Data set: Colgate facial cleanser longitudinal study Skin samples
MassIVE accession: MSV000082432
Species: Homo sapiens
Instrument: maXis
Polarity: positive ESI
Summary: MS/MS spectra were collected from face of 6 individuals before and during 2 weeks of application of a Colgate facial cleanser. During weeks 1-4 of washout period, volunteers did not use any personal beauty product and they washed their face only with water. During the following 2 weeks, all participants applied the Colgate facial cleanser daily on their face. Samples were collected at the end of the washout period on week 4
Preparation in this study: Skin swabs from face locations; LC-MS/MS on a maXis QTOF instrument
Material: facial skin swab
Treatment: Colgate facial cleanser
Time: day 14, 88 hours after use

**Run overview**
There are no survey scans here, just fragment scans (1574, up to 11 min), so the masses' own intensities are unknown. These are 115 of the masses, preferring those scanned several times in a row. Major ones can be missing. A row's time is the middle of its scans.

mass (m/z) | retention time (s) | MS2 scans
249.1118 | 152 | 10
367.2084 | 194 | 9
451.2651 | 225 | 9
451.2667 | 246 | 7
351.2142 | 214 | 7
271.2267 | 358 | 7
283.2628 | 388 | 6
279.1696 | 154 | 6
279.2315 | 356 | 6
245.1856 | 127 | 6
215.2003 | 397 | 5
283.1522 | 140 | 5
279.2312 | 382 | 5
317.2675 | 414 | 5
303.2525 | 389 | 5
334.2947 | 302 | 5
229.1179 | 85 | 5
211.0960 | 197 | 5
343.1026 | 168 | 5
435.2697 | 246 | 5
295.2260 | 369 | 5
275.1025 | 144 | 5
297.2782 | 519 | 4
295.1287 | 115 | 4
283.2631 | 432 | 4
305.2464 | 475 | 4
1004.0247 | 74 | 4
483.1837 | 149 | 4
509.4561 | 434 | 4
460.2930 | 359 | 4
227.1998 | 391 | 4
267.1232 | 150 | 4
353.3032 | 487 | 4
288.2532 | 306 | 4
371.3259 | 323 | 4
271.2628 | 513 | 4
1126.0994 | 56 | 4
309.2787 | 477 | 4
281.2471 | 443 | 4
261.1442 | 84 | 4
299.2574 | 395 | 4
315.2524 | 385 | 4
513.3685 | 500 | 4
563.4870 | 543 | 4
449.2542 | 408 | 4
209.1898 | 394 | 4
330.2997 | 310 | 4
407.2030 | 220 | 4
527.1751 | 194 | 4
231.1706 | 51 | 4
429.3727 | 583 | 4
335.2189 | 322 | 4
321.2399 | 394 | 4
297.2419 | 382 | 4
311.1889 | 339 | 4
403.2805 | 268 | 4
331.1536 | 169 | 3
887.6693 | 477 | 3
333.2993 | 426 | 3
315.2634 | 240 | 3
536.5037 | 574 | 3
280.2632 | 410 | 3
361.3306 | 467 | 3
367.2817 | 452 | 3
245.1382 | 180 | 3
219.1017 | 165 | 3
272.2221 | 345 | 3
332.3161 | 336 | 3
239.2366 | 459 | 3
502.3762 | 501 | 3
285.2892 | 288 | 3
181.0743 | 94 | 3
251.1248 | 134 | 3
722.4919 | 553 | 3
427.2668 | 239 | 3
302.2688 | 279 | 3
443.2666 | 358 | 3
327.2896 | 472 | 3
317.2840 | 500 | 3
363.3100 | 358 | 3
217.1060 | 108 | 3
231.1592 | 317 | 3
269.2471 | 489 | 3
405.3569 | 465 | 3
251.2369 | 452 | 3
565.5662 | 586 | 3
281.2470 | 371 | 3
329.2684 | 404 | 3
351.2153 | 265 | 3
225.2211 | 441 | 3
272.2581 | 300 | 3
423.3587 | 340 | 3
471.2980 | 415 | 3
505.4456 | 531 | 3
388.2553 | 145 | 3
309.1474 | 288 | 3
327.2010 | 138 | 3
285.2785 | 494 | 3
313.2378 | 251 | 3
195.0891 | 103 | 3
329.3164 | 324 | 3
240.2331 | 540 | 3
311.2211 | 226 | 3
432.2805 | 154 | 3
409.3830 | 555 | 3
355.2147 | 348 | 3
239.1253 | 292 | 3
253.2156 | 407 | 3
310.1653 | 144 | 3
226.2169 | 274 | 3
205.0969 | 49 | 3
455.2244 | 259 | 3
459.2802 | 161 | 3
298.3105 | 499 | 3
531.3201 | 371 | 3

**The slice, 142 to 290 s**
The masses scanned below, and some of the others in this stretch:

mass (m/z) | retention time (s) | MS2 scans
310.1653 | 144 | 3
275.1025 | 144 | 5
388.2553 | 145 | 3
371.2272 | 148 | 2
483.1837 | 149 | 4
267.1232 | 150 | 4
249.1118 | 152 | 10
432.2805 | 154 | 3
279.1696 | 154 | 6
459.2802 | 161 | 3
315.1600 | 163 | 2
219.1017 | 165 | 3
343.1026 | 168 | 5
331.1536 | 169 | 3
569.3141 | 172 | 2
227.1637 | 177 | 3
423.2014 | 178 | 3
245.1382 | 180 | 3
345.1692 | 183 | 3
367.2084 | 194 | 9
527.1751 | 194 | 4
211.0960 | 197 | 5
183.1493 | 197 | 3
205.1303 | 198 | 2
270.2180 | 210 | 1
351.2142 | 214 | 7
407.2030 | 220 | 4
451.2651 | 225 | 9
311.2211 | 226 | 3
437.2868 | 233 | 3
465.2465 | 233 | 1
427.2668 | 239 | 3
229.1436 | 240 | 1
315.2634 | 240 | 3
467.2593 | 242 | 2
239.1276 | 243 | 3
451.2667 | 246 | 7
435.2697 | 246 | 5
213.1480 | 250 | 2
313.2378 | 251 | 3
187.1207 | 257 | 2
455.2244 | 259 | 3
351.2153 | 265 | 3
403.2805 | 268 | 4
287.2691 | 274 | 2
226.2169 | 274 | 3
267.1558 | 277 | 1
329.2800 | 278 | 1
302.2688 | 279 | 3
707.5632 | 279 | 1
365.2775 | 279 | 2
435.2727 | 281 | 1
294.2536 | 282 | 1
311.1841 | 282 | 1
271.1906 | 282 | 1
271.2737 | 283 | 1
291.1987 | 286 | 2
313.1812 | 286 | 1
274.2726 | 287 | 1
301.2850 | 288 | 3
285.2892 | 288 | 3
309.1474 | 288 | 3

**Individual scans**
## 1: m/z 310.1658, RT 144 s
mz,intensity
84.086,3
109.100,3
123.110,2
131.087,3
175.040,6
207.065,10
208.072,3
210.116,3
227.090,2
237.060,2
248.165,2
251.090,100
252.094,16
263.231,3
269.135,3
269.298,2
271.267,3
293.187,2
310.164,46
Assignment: Best structure, with high confidence: Sinapine, COc1cc(C=CC(=O)OCC[N+](C)(C)C)cc(OC)c1O (C16H24NO5, [M]+). Confidence 0.92. Class: Cinnamic acids and derivatives.
Fragment ions:
- 207.065: C11H11O4+ (*C(=O)C=Cc1cc(OC)c(O)c(OC)c1)
- 251.090: C13H15O5+ (*CCOC(=O)C=Cc1cc(OC)c(O)c(OC)c1)
- 310.164: C16H24NO5+ precursor
Structure candidates for C16H24NO5 [M]+, most likely first:
- 0.92 Sinapine, COc1cc(C=CC(=O)OCC[N+](C)(C)C)cc(OC)c1O
- 0.08 something else

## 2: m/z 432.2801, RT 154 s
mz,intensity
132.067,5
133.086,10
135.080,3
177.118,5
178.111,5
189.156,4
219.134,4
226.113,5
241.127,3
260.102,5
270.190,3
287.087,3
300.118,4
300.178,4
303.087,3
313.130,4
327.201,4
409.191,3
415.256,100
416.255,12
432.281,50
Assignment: Composition C18H42NO10+; not identified further. Another ion of the same compound would help confirm this. Confidence 0.92.
Fragment ions:
- 133.086: C6H13O3+
- 300.178: C15H26NO5+
- 415.256: C18H39O10+ loss of NH3
- 432.281: C18H42NO10+ precursor

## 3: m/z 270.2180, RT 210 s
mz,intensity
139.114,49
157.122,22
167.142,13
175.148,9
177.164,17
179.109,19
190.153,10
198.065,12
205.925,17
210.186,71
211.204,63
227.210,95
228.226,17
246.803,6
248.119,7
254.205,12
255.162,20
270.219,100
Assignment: Tentative formulas, best first: C14H28N3O2+, score 0.19. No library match.

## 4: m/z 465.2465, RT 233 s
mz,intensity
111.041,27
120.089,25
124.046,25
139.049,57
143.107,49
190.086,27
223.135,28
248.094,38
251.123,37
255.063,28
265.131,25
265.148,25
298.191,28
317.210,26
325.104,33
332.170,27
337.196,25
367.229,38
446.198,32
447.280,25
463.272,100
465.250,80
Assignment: No formula scored well. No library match.

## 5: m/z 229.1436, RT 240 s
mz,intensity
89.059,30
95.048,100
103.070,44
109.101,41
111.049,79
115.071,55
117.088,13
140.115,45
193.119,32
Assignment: Tentative composition C12H21O4+. Another ion of the same compound would help confirm this.

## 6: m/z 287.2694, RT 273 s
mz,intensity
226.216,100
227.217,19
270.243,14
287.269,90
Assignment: Ion C16H35N2O2+, likely [M+H]+ of C16H34N2O2; structure open. Confidence 0.99.
Fragment ions:
- 226.216: C14H28NO+ loss of C2H7NO
- 270.243: C16H32NO2+ loss of NH3
- 287.269: C16H35N2O2+ precursor
Structure candidates for C16H34N2O2 [M+H]+, most likely first:
- 0.47 N-[2-(2-hydroxyethylamino)ethyl]dodecanamide, CCCCCCCCCCCC(=O)NCCNCCO
- 0.05 N-(2-aminoethyl)-N-(2-hydroxyethyl)dodecanamide, CCCCCCCCCCCC(=O)N(CCN)CCO
- 0.48 something else

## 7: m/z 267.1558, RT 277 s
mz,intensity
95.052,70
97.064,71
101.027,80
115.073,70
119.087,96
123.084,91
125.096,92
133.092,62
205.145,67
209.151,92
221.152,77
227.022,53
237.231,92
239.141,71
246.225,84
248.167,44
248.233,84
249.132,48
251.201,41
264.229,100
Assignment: Tentative composition C13H24NaO4+. This scan alone may not settle the call.

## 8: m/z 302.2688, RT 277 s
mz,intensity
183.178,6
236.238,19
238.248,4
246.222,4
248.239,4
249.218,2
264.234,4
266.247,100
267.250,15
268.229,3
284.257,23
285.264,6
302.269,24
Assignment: A weak lead: SPB 17:1;O3, C17H35NO3, [M+H]+. Confidence 0.67.
Fragment ions:
- 236.238: C16H30N+
- 266.247: C17H32NO+ loss of 2 H2O
- 284.257: C17H34NO2+ loss of H2O
- 302.269: C17H36NO3+ precursor

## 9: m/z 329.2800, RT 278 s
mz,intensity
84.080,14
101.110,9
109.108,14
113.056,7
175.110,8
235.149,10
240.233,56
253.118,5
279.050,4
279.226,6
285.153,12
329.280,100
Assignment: Tentative composition C18H37N2O3+. This scan alone may not settle the call. Confidence 0.89.
Fragment ions:
- 84.080: C5H10N+
- 175.110: C12H15O+
- 240.233: C15H30NO+ loss of C3H7NO2
- 329.280: C18H37N2O3+ precursor

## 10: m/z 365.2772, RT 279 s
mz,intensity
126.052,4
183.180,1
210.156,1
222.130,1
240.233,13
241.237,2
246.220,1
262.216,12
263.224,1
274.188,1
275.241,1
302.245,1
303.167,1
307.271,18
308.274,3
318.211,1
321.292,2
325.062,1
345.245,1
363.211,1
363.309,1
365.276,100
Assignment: Likely Lauramidopropyl betaine, CCCCCCCCCCCC(=O)NCCC[N+](C)(C)CC(=O)[O-] or a close isomer (C19H38N2O3, [M+Na]+). Confidence 0.89. Class: Carboxylic acids and derivatives.
Fragment ions:
- 126.052: C4H9NNaO2+
- 240.233: C15H30NO+
- 302.245: C18H33NNaO+ loss of CH5NO2
- 307.271: C17H36N2NaO+ loss of C2H2O2
- 365.276: C19H38N2NaO3+ precursor

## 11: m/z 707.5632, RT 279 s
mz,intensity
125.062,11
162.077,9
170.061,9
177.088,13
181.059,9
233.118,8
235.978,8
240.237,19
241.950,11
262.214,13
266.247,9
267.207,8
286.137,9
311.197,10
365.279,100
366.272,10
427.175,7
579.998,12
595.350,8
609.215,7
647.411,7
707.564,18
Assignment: Appears at about the same time as scan 10, and the two masses fit one molecule, C19H38N2O3, as [M+Na]+ there and [2M+Na]+ here. So this ion is probably C38H76N4NaO6+.
Fragment ions:
- 170.061: C11H8NO+
- 233.118: C14H17O3+
- 286.137: C10H21N3NaO5+
- 707.564: C38H76N4NaO6+ precursor

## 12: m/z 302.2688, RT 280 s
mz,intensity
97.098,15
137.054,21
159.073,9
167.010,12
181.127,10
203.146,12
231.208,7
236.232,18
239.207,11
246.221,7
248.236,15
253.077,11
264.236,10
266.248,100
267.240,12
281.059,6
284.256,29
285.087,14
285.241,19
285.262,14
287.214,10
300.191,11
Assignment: Composition C17H36NO3+; not identified further. Confidence 0.94.
Fragment ions:
- 248.236: C17H30N+ loss of 3 H2O
- 266.248: C17H32NO+ loss of 2 H2O
- 284.256: C17H34NO2+ loss of H2O
- 285.241: C17H33O3+ loss of NH3
Structure candidates for C17H35NO3 [M+H]+, most likely first:
- 0.14 2-(1-hydroxytridecyl)pyrrolidine-3,4-diol, CCCCCCCCCCCCC(O)C1NCC(O)C1O
- 0.08 2-dodecyl-5-(hydroxymethyl)pyrrolidine-3,4-diol, CCCCCCCCCCCCC1NC(CO)C(O)C1O
- 0.78 something else

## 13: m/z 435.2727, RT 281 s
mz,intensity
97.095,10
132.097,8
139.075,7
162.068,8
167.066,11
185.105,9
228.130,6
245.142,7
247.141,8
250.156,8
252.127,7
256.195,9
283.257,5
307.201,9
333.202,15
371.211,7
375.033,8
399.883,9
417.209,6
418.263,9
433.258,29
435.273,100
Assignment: Tentative composition C25H39O6+. This scan alone may not settle the call.

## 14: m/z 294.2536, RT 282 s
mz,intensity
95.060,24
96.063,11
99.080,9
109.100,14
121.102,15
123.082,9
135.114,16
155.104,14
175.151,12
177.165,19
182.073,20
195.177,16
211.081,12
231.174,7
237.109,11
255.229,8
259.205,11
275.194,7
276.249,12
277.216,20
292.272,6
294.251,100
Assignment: Tentative composition C17H32N3O+. This scan alone may not settle the call.

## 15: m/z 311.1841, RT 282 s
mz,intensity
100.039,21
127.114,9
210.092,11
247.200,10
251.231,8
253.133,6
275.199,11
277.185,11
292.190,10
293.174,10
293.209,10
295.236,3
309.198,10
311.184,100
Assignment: Tentative composition C17H27O5+. This spectrum alone may not be enough to confirm it.

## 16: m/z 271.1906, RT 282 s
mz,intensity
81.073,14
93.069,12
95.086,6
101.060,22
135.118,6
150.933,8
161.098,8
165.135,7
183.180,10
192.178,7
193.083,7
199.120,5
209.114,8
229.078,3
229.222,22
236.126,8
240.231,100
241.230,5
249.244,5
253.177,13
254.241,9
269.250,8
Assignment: Composition C15H27O4+; not identified further. This scan alone may not settle the call.

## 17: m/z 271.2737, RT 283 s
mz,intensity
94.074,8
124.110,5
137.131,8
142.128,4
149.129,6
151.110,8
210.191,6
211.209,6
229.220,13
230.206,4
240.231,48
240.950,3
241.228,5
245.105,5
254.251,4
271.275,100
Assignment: Tentative composition C16H35N2O+. Confidence 0.66.
Fragment ions:
- 137.131: C10H17+
- 240.231: C15H30NO+ loss of CH5N
- 241.228: C14H29N2O+ loss of C2H6
- 271.275: C16H35N2O+ precursor
Structure candidates for C16H34N2O [M+H]+, most likely first:
- 0.17 N-[3-(methylamino)propyl]dodecanamide, CCCCCCCCCCCC(=O)NCCCNC
- 0.83 something else

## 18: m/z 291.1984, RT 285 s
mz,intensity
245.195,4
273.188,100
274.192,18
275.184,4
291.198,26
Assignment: Ion C15H31O3S+, likely [M+H]+ of C15H30O3S; structure open. Confidence 0.78.
Fragment ions:
- 273.188: C15H29O2S+ loss of H2O
- 291.198: C15H31O3S+ precursor

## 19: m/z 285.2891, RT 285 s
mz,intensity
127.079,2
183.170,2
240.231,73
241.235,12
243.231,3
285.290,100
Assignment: Ion C17H37N2O+, likely [M+H]+ of C17H36N2O; structure open. This scan alone may not settle the call. Confidence 0.90.
Fragment ions:
- 240.231: C15H30NO+ loss of C2H7N
- 285.290: C17H37N2O+ precursor
Structure candidates for C17H36N2O [M+H]+, most likely first:
- 0.09 N-[3-(Dimethylamino)propyl]dodecanamide, CCCCCCCCCCCC(=O)NCCCN(C)C
- 0.04 N-[2-(dimethylamino)ethyl]tridecanamide, CCCCCCCCCCCCC(=O)NCCN(C)C
- 0.03 N-[3-(ethylamino)propyl]dodecanamide, CCCCCCCCCCCC(=O)NCCCNCC
- 0.84 something else

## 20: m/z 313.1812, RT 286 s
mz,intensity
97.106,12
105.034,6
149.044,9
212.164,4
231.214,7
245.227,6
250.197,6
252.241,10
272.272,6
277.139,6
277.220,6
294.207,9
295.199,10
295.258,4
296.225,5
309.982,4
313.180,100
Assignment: Appears at about the same time as scan 18, and the two masses fit one molecule, C15H30O3S, as [M+H]+ there and [M+Na]+ here. Going by this scan only: Tentative composition C20H25O3+. This scan alone may not settle the call.

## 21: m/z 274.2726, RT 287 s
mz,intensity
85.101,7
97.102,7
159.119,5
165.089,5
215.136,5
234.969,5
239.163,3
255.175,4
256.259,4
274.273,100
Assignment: Tentative composition C16H36NO2+.

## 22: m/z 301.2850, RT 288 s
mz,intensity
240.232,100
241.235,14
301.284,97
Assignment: Likely lauramidopropyl dimethylamine oxide, CCCCCCCCCCCC(=O)NCCC[N+](C)(C)[O-] or a close isomer (C17H36N2O2, [M+H]+). Confidence 0.76. Class: Fatty Acyls.
Fragment ions:
- 240.232: C15H30NO+ loss of C2H7NO
- 301.284: C17H37N2O2+ precursor

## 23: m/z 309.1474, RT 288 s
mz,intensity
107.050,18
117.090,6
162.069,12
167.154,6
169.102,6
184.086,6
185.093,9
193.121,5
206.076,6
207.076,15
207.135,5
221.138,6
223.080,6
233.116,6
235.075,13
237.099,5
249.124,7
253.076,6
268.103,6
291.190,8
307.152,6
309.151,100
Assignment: No formula scored well. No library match.

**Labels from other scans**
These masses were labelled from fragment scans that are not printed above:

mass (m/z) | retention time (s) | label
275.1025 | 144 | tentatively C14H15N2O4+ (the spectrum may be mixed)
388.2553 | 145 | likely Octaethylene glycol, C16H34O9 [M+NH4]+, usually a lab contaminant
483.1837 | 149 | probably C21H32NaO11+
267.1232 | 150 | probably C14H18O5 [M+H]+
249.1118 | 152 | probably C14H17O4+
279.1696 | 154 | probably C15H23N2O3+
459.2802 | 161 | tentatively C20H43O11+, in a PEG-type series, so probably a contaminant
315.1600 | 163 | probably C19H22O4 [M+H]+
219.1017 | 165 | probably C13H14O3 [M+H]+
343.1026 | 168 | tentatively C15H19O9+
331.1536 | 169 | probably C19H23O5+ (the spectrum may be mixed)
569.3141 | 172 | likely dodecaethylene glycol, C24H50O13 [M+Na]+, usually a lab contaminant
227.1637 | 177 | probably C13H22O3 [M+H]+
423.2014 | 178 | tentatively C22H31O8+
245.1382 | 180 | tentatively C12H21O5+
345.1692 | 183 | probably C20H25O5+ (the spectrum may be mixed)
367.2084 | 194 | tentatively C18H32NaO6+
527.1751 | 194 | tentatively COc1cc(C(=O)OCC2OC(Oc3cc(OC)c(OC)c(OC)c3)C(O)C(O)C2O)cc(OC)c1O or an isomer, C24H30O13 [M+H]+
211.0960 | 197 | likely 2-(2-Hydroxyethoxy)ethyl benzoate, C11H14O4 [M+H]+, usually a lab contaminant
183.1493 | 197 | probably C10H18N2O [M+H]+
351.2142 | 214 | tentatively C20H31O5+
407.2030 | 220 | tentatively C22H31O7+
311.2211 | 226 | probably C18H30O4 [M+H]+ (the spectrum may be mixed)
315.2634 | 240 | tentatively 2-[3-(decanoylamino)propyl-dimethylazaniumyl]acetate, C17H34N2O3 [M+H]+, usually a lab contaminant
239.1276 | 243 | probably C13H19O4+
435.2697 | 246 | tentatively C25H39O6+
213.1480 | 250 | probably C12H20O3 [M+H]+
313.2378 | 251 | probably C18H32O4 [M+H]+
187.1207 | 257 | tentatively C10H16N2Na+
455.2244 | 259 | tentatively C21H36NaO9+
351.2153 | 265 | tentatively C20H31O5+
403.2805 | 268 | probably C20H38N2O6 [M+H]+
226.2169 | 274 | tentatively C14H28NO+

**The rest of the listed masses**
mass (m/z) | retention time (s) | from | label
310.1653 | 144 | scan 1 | Sinapine, C16H24NO5 [M]+
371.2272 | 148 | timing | probably [M+H]+ of the molecule that gives 388.2553 (likely Octaethylene glycol), usually a lab contaminant
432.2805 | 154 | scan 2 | probably C18H42NO10+
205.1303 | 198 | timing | probably [M+Na]+ of the molecule that gives 183.1493 (C10H18N2O)
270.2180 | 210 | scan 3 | unlabelled
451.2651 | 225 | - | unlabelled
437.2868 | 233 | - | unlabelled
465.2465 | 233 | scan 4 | unlabelled
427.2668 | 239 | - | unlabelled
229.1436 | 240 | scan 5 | tentatively C12H21O4+
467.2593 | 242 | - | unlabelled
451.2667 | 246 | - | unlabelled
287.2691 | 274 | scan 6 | probably C16H34N2O2 [M+H]+
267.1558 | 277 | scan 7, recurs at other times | tentatively C13H24NaO4+ (perhaps background, or a peak's tail)
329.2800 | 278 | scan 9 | tentatively C18H37N2O3+
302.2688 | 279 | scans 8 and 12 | tentatively SPB 17:1;O3, C17H35NO3 [M+H]+
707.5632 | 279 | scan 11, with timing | probably [2M+Na]+ of the molecule that gives 365.2775 (likely Lauramidopropyl betaine or an isomer), usually a lab contaminant
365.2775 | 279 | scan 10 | likely Lauramidopropyl betaine or an isomer, C19H38N2O3 [M+Na]+, usually a lab contaminant
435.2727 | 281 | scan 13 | tentatively C25H39O6+
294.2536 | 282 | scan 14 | tentatively C17H32N3O+
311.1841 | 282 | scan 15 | tentatively C17H27O5+
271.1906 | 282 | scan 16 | probably C15H27O4+
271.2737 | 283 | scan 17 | tentatively C16H35N2O+
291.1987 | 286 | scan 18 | probably C15H30O3S [M+H]+
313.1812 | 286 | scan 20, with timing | tentatively C20H25O3+, though it may just be [M+Na]+ of the molecule that gives 291.1987 (C15H30O3S)
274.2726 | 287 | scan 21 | tentatively C16H36NO2+
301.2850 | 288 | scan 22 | likely lauramidopropyl dimethylamine oxide or an isomer, C17H36N2O2 [M+H]+, usually a lab contaminant
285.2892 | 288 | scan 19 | probably C17H36N2O [M+H]+
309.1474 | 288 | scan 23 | unlabelled

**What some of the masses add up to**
- At 145 s, 2 masses probably come from one molecule, likely Octaethylene glycol (C16H34O9), usually a lab contaminant: 388.2553 [M+NH4]+ and 371.2272 [M+H]+.
- At 197 s, 2 masses probably come from one molecule, C10H18N2O: 183.1493 [M+H]+ and 205.1303 [M+Na]+.
- At 279 s, 2 masses probably come from one molecule, likely Lauramidopropyl betaine or an isomer (C19H38N2O3), usually a lab contaminant: 365.2775 [M+Na]+ and 707.5632 [2M+Na]+.